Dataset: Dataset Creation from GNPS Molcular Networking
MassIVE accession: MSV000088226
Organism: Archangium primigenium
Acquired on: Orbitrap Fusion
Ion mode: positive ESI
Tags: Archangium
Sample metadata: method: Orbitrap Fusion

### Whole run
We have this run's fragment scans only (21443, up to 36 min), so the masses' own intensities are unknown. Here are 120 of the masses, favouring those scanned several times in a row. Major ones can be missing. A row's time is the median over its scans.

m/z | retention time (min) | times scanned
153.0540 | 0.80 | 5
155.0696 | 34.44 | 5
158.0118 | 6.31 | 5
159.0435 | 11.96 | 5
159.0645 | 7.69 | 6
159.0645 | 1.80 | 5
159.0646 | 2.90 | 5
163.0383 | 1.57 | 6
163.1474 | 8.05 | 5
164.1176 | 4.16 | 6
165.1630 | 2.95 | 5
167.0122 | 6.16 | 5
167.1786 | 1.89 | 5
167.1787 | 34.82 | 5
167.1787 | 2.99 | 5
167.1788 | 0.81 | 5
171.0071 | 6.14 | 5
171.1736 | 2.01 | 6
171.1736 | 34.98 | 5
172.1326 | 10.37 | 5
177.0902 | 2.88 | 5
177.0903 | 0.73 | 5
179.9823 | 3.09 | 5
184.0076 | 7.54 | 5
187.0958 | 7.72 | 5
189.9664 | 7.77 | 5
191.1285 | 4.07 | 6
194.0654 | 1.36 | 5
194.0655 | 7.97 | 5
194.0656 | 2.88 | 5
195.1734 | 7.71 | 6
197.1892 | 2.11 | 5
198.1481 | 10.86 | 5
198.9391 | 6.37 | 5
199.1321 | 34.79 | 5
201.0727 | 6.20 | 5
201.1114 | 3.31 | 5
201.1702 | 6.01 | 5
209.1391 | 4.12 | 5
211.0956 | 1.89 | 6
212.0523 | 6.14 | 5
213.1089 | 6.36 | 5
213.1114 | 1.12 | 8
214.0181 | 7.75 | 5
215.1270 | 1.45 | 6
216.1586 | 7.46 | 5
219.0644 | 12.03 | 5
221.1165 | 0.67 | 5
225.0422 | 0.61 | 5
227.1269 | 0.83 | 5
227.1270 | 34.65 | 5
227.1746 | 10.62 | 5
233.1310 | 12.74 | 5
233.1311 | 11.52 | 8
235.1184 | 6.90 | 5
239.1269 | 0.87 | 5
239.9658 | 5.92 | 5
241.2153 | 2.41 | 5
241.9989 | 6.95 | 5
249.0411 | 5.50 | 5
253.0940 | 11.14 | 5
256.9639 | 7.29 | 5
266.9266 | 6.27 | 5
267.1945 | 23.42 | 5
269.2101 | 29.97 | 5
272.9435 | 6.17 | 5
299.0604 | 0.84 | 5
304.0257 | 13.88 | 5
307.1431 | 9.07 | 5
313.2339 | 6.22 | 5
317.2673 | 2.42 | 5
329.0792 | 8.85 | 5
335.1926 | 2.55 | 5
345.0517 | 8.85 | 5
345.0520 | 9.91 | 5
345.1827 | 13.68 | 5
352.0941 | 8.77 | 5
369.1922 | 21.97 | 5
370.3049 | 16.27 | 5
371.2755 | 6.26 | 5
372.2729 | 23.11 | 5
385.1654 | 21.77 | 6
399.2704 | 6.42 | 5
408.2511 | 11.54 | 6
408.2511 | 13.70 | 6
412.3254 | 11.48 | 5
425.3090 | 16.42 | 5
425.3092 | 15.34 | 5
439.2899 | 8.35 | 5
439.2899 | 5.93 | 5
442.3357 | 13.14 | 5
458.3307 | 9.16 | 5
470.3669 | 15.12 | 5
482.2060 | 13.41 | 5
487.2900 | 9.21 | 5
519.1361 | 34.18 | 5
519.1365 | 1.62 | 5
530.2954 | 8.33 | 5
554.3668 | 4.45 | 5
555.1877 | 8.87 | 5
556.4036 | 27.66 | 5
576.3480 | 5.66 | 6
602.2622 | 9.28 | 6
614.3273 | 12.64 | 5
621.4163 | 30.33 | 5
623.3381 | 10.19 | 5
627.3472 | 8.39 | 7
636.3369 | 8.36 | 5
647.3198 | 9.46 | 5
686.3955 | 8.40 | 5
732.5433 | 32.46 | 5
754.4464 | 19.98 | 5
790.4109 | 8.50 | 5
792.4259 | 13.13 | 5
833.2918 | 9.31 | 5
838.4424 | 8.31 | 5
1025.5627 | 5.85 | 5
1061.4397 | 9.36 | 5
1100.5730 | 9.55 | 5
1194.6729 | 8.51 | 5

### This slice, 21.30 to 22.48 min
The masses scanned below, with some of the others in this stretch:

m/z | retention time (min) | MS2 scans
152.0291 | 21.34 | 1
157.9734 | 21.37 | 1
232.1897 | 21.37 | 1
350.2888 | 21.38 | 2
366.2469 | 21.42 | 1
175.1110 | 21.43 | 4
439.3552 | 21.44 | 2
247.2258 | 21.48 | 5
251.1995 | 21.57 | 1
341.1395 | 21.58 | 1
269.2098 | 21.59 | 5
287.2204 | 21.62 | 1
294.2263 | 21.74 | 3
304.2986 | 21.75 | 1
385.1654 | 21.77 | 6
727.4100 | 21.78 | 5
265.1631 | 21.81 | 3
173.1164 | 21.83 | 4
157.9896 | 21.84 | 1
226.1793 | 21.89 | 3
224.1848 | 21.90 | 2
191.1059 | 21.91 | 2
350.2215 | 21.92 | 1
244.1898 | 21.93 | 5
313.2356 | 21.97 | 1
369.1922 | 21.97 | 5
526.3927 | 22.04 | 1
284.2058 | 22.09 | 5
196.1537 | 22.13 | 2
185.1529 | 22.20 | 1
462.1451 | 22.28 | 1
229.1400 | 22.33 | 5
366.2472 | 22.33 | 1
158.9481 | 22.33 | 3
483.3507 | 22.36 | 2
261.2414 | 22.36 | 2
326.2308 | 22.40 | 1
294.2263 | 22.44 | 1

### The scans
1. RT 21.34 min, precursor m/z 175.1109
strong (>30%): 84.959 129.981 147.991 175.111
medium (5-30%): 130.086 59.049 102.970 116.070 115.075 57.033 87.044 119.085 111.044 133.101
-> Tentative composition C12H15O+. This ion alone may not settle the call. Some main peaks are unassigned, so the spectrum may be mixed.

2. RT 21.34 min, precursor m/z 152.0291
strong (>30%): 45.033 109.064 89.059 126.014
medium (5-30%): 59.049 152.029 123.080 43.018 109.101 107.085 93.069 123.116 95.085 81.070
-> No formula scored well. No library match.

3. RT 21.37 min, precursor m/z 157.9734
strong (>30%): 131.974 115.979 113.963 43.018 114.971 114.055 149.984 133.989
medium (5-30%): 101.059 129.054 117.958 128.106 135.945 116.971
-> No formula scored well. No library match.

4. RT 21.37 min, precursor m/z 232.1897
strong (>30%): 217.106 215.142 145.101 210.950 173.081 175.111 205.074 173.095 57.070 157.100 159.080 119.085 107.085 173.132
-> Tentative composition C12H26NO3+. Some main peaks are unassigned, so the spectrum may be mixed.

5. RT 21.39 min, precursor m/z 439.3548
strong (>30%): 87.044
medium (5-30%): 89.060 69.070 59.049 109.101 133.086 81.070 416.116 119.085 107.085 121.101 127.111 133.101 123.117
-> Ion formula C30H47O2+; adduct and structure open. (p = 1.00).
Fragment ions:
133.101: C10H13+
127.111: C8H15O+
123.117: C9H15+
121.101: C9H13+
119.085: C9H11+
109.101: C8H13+
107.085: C8H11+
87.044: C4H7O2+
81.070: C6H9+
69.070: C5H9+
59.049: C3H7O+

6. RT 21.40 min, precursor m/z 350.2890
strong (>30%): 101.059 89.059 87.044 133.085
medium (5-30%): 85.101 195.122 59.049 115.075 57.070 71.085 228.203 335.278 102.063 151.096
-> Likely formula C18H36O5 ([M+NH4]+, ion C18H40NO5+). (p = 0.87).
Fragment ions:
195.122: C8H19O5+
151.096: C6H15O4+
115.075: C6H11O2+
101.059: C5H9O2+
87.044: C4H7O2+
85.101: C6H13+
71.085: C5H11+
59.049: C3H7O+
57.070: C4H9+
Chance of each structure for C18H36O5 [M+NH4]+:
2-[2-(2-hydroxyethoxy)ethoxy]ethyl dodecanoate, CCCCCCCCCCCC(=O)OCCOCCOCCO 0.23
something else 0.77

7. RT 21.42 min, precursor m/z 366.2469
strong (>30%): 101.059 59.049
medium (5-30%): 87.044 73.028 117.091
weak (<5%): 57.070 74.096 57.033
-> Likely formula C17H32O7 ([M+NH4]+, ion C17H36NO7+). (p = 0.80).
Fragment ions:
117.091: C6H13O2+
101.059: C5H9O2+
87.044: C4H7O2+
73.028: C3H5O2+
59.049: C3H7O+
57.070: C4H9+

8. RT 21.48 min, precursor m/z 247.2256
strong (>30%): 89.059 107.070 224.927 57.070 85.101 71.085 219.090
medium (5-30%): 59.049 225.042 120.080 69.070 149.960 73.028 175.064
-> By mass alone: 107.070 C4H11O3+, 89.059 C4H9O2+, 85.101 C6H13+, 71.085 C5H11+, 59.049 C3H7O+, 57.070 C4H9+. Possible markers: 89.059 (polyethylene glycol unit). No formula scored well. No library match.

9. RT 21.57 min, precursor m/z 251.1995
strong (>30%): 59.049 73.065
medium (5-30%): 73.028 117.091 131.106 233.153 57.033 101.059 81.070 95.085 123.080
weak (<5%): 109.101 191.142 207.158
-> Likely formula C16H26O2 ([M+H]+, ion C16H27O2+). (p = 0.78).
Fragment ions:
191.142: C13H19O+
131.106: C7H15O2+
123.080: C8H11O+
117.091: C6H13O2+
109.101: C8H13+
101.059: C5H9O2+
95.085: C7H11+
81.070: C6H9+
73.065: C4H9O+
73.028: C3H5O2+
59.049: C3H7O+
57.033: C3H5O+

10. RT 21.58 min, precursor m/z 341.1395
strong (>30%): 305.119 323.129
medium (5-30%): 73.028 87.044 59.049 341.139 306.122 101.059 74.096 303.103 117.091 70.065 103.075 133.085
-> Precursor loses H2O to 323.129, 2 H2O to 305.119. By mass alone: 133.085 C6H13O3+, 117.091 C6H13O2+, 103.075 C5H11O2+, 101.059 C5H9O2+, 87.044 C4H7O2+, 74.096 C4H12N+, 73.028 C3H5O2+, 70.065 C4H8N+, 59.049 C3H7O+. Candidate ion formulas, none certain: C19H22N2O2P+, score 0.46. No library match.

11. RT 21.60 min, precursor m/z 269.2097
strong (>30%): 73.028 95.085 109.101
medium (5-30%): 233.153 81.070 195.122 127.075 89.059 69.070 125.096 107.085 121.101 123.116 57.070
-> Likely formula C16H28O3 ([M+H]+, ion C16H29O3+). (p = 0.78).
Fragment ions:
127.075: C7H11O2+
125.096: C8H13O+
123.116: C9H15+
121.101: C9H13+
109.101: C8H13+
107.085: C8H11+
95.085: C7H11+
81.070: C6H9+
73.028: C3H5O2+
69.070: C5H9+
57.070: C4H9+

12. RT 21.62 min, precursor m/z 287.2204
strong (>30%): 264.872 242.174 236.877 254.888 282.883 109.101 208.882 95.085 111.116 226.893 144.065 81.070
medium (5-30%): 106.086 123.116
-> Likely formula C16H30O4 ([M+H]+, ion C16H31O4+). Some main peaks are unassigned, so the spectrum may be mixed.

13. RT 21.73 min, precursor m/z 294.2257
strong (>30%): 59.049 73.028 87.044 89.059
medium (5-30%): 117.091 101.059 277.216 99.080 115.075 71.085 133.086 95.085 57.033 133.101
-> Likely formula C14H28O5 ([M+NH4]+, ion C14H32NO5+). (p = 0.82).
Fragment ions:
133.101: C10H13+
133.086: C6H13O3+
117.091: C6H13O2+
115.075: C6H11O2+
101.059: C5H9O2+
99.080: C6H11O+
95.085: C7H11+
89.059: C4H9O2+
87.044: C4H7O2+
73.028: C3H5O2+
71.085: C5H11+
59.049: C3H7O+
57.033: C3H5O+

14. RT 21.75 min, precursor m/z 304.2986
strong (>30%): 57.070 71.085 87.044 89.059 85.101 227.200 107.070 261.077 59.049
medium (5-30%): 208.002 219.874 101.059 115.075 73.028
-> Tentative composition C21H38N+. This spectrum alone may not be enough to confirm it. Some main peaks are unassigned, so the spectrum may be mixed.

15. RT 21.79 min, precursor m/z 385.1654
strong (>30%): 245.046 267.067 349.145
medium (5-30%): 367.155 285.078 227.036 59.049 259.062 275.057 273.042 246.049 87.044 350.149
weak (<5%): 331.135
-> Precursor loses H2O to 367.155, 2 H2O to 349.145. By mass alone: 87.044 C4H7O2+, 59.049 C3H7O+. Candidate ion formulas, none certain: C20H22FN4O3+, score 0.39; C22H26ClN2O2+, score 0.16. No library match.

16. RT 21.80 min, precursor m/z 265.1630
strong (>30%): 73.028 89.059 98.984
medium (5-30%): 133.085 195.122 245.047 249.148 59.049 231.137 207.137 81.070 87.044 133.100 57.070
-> Likely formula C12H24O6 ([M+H]+, ion C12H25O6+). (p = 0.78).
Fragment ions:
195.122: C8H19O5+
133.100: C10H13+
133.085: C6H13O3+
89.059: C4H9O2+
87.044: C4H7O2+
81.070: C6H9+
73.028: C3H5O2+
59.049: C3H7O+
57.070: C4H9+

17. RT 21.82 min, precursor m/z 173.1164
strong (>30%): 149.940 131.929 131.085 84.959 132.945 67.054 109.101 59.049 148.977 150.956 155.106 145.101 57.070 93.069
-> Tentative composition C9H17O3+.

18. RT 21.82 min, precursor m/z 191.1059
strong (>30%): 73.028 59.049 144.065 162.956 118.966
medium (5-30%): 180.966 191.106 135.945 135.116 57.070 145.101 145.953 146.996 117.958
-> Ion formula C12H15O2+; adduct and structure open.

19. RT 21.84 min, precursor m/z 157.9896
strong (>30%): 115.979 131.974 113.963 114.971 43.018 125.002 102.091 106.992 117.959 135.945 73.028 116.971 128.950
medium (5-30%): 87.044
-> Probably not a sample metabolite as such: iron adduct ion, FeC4H8NO2+. (p = 0.97)

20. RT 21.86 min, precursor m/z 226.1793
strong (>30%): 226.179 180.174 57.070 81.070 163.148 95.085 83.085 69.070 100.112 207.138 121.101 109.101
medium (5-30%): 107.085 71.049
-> Ion formula C13H24NO2+; adduct and structure open. (p = 1.00).
Fragment ions:
226.179: precursor
180.174: C12H22N+
163.148: C12H19+
121.101: C9H13+
109.101: C8H13+
107.085: C8H11+
100.112: C6H14N+
95.085: C7H11+
83.085: C6H11+
81.070: C6H9+
71.049: C4H7O+
69.070: C5H9+
57.070: C4H9+

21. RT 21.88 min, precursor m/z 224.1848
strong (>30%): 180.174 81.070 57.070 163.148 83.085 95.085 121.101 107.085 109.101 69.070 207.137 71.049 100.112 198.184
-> Tentative composition C10H26NO4+. This ion alone may not settle the call. (p = 0.77).
Fragment ions:
121.101: C9H13+
109.101: C8H13+
107.085: C8H11+
95.085: C7H11+
83.085: C6H11+
81.070: C6H9+
71.049: C4H7O+
69.070: C5H9+
57.070: C4H9+

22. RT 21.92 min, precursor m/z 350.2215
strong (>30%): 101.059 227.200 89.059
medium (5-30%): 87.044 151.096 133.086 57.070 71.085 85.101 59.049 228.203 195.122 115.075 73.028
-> By mass alone: 133.086 C6H13O3+, 115.075 C6H11O2+, 101.059 C5H9O2+, 89.059 C4H9O2+, 87.044 C4H7O2+, 85.101 C6H13+, 73.028 C3H5O2+, 71.085 C5H11+, 59.049 C3H7O+, 57.070 C4H9+. Possible markers: 89.059 (polyethylene glycol unit). No formula scored well. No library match.

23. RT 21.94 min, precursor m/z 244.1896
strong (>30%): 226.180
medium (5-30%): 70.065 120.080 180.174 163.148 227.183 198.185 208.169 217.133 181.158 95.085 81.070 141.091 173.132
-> Likely formula C13H25NO3 ([M+H]+, ion C13H26NO3+). (p = 0.94).
Fragment ions:
226.180: C13H24NO2+
208.169: C13H22NO+
198.185: C12H24NO+
181.158: C12H21O+
180.174: C12H22N+
173.132: C13H17+
163.148: C12H19+
141.091: C8H13O2+
120.080: C8H10N+
95.085: C7H11+
81.070: C6H9+
70.065: C4H8N+
Chance of each structure for C13H25NO3 [M+H]+:
13-amino-13-oxotridecanoic acid, NC(=O)CCCCCCCCCCCC(=O)O (in silico) 0.21
something else 0.79

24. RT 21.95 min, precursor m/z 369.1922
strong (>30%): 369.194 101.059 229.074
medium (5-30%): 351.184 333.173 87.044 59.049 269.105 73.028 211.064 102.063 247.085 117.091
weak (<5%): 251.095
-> By mass alone: 117.091 C6H13O2+, 101.059 C5H9O2+, 87.044 C4H7O2+, 73.028 C3H5O2+, 59.049 C3H7O+. No formula scored well. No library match.

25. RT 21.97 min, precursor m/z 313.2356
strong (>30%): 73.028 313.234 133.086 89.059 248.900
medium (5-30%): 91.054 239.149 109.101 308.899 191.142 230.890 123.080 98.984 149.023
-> By mass alone: 133.086 C6H13O3+, 123.080 C8H11O+, 109.101 C8H13+, 91.054 C7H7+, 89.059 C4H9O2+, 73.028 C3H5O2+. Possible markers: 133.086 (polyethylene glycol unit), 91.054 (benzyl or tropylium), 89.059 (polyethylene glycol unit). Candidate ion formulas, none certain: C18H33O4+, score 0.21. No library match.

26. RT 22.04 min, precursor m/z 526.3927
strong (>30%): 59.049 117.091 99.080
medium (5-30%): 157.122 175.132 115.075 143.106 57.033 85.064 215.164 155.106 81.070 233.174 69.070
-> Candidate ion formulas, none certain: C26H56NO9+, score 0.71. The first would be C26H52O9 as [M+NH4]+. Under C26H56NO9+: assigned product ions: 233.174 C12H25O4+, 215.164 C12H23O3+, 175.132 C9H19O3+, 157.122 C9H17O2+, 155.106 C9H15O2+, 143.106 C8H15O2+, 117.091 C6H13O2+, 115.075 C6H11O2+, 99.080 C6H11O+, 85.064 C5H9O+, 81.070 C6H9+, 69.070 C5H9+, 59.049 C3H7O+, 57.033 C3H5O+. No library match.

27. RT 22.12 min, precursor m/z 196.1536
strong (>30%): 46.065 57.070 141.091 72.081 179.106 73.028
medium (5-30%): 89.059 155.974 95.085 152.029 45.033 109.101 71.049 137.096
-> Tentative composition C8H22NO4+. This spectrum alone may not be enough to confirm it. (p = 0.80).
Fragment ions:
95.085: C7H11+
89.059: C4H9O2+
73.028: C3H5O2+
71.049: C4H7O+
57.070: C4H9+
45.033: C2H5O+

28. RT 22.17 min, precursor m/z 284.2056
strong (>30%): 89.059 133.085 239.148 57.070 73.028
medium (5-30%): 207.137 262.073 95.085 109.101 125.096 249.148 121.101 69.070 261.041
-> Tentative composition C12H30NO6+. This spectrum alone may not be enough to confirm it. (p = 0.75).
Fragment ions:
239.148: C10H23O6+
133.085: C6H13O3+
125.096: C8H13O+
121.101: C9H13+
109.101: C8H13+
95.085: C7H11+
89.059: C4H9O2+
73.028: C3H5O2+
69.070: C5H9+
57.070: C4H9+
Chance of each structure for C12H26O6 [M+NH4]+:
3,6,9,12,15-Pentaoxaheptadecan-1-ol, CCOCCOCCOCCOCCOCCO 0.39
something else 0.61

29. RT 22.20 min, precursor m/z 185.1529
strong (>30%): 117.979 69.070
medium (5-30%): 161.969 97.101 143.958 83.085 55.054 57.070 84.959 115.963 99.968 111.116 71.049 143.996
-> Likely formula C11H20O2 ([M+H]+, ion C11H21O2+). Some main peaks are unassigned, so the spectrum may be mixed.

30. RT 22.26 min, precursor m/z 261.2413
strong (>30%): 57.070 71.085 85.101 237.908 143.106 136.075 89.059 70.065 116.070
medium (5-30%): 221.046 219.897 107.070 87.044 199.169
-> By mass alone: 107.070 C4H11O3+, 89.059 C4H9O2+, 85.101 C6H13+, 71.085 C5H11+, 57.070 C4H9+. Possible markers: 89.059 (polyethylene glycol unit). No formula scored well. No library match.

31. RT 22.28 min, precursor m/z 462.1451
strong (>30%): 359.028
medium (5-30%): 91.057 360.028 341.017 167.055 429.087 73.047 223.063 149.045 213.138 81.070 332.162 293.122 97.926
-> Likely siloxane background ion. (p = 0.95)

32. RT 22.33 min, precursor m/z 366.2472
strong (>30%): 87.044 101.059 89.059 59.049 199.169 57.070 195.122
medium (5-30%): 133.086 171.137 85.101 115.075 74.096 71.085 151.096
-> Tentative composition C17H36NO7+. (p = 0.83).
Fragment ions:
199.169: C12H23O2+
195.122: C8H19O5+
171.137: C10H19O2+
151.096: C6H15O4+
133.086: C6H13O3+
115.075: C6H11O2+
101.059: C5H9O2+
89.059: C4H9O2+
87.044: C4H7O2+
85.101: C6H13+
71.085: C5H11+
59.049: C3H7O+
57.070: C4H9+

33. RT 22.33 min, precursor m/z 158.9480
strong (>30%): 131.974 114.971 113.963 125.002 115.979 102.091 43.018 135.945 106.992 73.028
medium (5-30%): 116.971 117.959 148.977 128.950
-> Probably not a sample metabolite as such: iron adduct ion, FeC2H3N2O3+. (p = 0.97)

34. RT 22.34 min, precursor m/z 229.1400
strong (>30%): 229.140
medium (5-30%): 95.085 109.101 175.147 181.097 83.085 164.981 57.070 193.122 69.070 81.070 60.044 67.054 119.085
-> Tentative composition C10H22NaO4+. This ion alone may not settle the call. (p = 0.67).
Fragment ions:
229.140: precursor
119.085: C9H11+
109.101: C8H13+
95.085: C7H11+
83.085: C6H11+
81.070: C6H9+
69.070: C5H9+
67.054: C5H7+
57.070: C4H9+

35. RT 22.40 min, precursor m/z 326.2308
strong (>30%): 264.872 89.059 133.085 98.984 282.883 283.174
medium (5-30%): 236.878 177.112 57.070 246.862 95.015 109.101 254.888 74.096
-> Tentative composition C18H32NO4+. Some main peaks are unassigned, so the spectrum may be mixed.

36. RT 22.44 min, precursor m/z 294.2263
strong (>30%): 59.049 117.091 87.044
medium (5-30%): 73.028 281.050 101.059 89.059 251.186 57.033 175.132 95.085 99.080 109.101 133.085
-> Likely formula C14H28O5 ([M+NH4]+, ion C14H32NO5+). (p = 0.86).
Fragment ions:
175.132: C9H19O3+
133.085: C6H13O3+
117.091: C6H13O2+
109.101: C8H13+
101.059: C5H9O2+
99.080: C6H11O+
95.085: C7H11+
89.059: C4H9O2+
87.044: C4H7O2+
73.028: C3H5O2+
59.049: C3H7O+
57.033: C3H5O+

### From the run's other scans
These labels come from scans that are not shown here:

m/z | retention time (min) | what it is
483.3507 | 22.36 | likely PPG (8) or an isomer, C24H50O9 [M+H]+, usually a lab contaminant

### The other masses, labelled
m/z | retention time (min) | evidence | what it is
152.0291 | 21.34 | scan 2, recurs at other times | unassigned (perhaps background, or a peak's tail)
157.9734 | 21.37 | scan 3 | unassigned
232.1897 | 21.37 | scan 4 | tentatively C12H26NO3+ (the spectrum may be mixed)
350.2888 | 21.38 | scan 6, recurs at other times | probably C18H36O5 [M+NH4]+ (perhaps background, or a peak's tail)
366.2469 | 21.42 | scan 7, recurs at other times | probably C17H32O7 [M+NH4]+ (perhaps background, or a peak's tail)
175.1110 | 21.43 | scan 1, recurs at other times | tentatively C12H15O+ (the spectrum may be mixed) (perhaps background, or a peak's tail)
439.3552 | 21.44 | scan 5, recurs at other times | C30H47O2+ (perhaps background, or a peak's tail)
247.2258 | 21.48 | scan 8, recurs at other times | unassigned (perhaps background, or a peak's tail)
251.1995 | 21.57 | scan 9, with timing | probably [M+H-H2O]+ of the molecule that gives 269.2098 (C16H28O3)
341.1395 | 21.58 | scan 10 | unassigned
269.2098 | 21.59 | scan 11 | probably C16H28O3 [M+H]+
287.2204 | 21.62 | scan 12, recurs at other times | probably C16H30O4 [M+H]+ (the spectrum may be mixed) (perhaps background, or a peak's tail)
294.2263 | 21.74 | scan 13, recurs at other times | probably C14H28O5 [M+NH4]+ (perhaps background, or a peak's tail)
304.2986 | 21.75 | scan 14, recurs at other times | tentatively C21H38N+ (the spectrum may be mixed) (perhaps background, or a peak's tail)
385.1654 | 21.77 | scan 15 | unassigned
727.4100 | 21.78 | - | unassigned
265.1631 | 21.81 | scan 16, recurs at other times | probably C12H24O6 [M+H]+ (perhaps background, or a peak's tail)
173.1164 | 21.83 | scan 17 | tentatively C9H17O3+
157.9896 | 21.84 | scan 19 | probably an iron adduct ion
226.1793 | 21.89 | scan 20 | C13H24NO2+
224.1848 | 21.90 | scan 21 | tentatively C10H26NO4+
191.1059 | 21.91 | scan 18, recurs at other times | probably C12H15O2+ (perhaps background, or a peak's tail)
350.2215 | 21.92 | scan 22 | unassigned
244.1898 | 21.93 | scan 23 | probably C13H25NO3 [M+H]+
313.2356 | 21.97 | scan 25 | unassigned
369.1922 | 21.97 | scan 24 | unassigned
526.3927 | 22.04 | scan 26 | unassigned
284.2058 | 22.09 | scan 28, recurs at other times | tentatively C12H30NO6+ (perhaps background, or a peak's tail)
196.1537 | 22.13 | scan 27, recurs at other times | tentatively C8H22NO4+ (perhaps background, or a peak's tail)
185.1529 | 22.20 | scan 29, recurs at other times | probably C11H20O2 [M+H]+ (the spectrum may be mixed) (perhaps background, or a peak's tail)
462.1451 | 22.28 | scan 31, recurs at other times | probably a siloxane background ion (perhaps background, or a peak's tail)
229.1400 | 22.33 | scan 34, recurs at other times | tentatively C10H22NaO4+ (perhaps background, or a peak's tail)
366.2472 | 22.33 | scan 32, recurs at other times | tentatively C17H36NO7+ (perhaps background, or a peak's tail)
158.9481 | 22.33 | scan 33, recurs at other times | probably an iron adduct ion (perhaps background, or a peak's tail)
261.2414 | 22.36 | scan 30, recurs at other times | unassigned (perhaps background, or a peak's tail)
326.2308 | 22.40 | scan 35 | tentatively C18H32NO4+ (the spectrum may be mixed)
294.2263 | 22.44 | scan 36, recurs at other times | probably C14H28O5 [M+NH4]+ (perhaps background, or a peak's tail)

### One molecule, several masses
- At 21.59 min, 2 masses probably come from one molecule, C16H28O3: 269.2098 [M+H]+ and 251.1995 [M+H-H2O]+.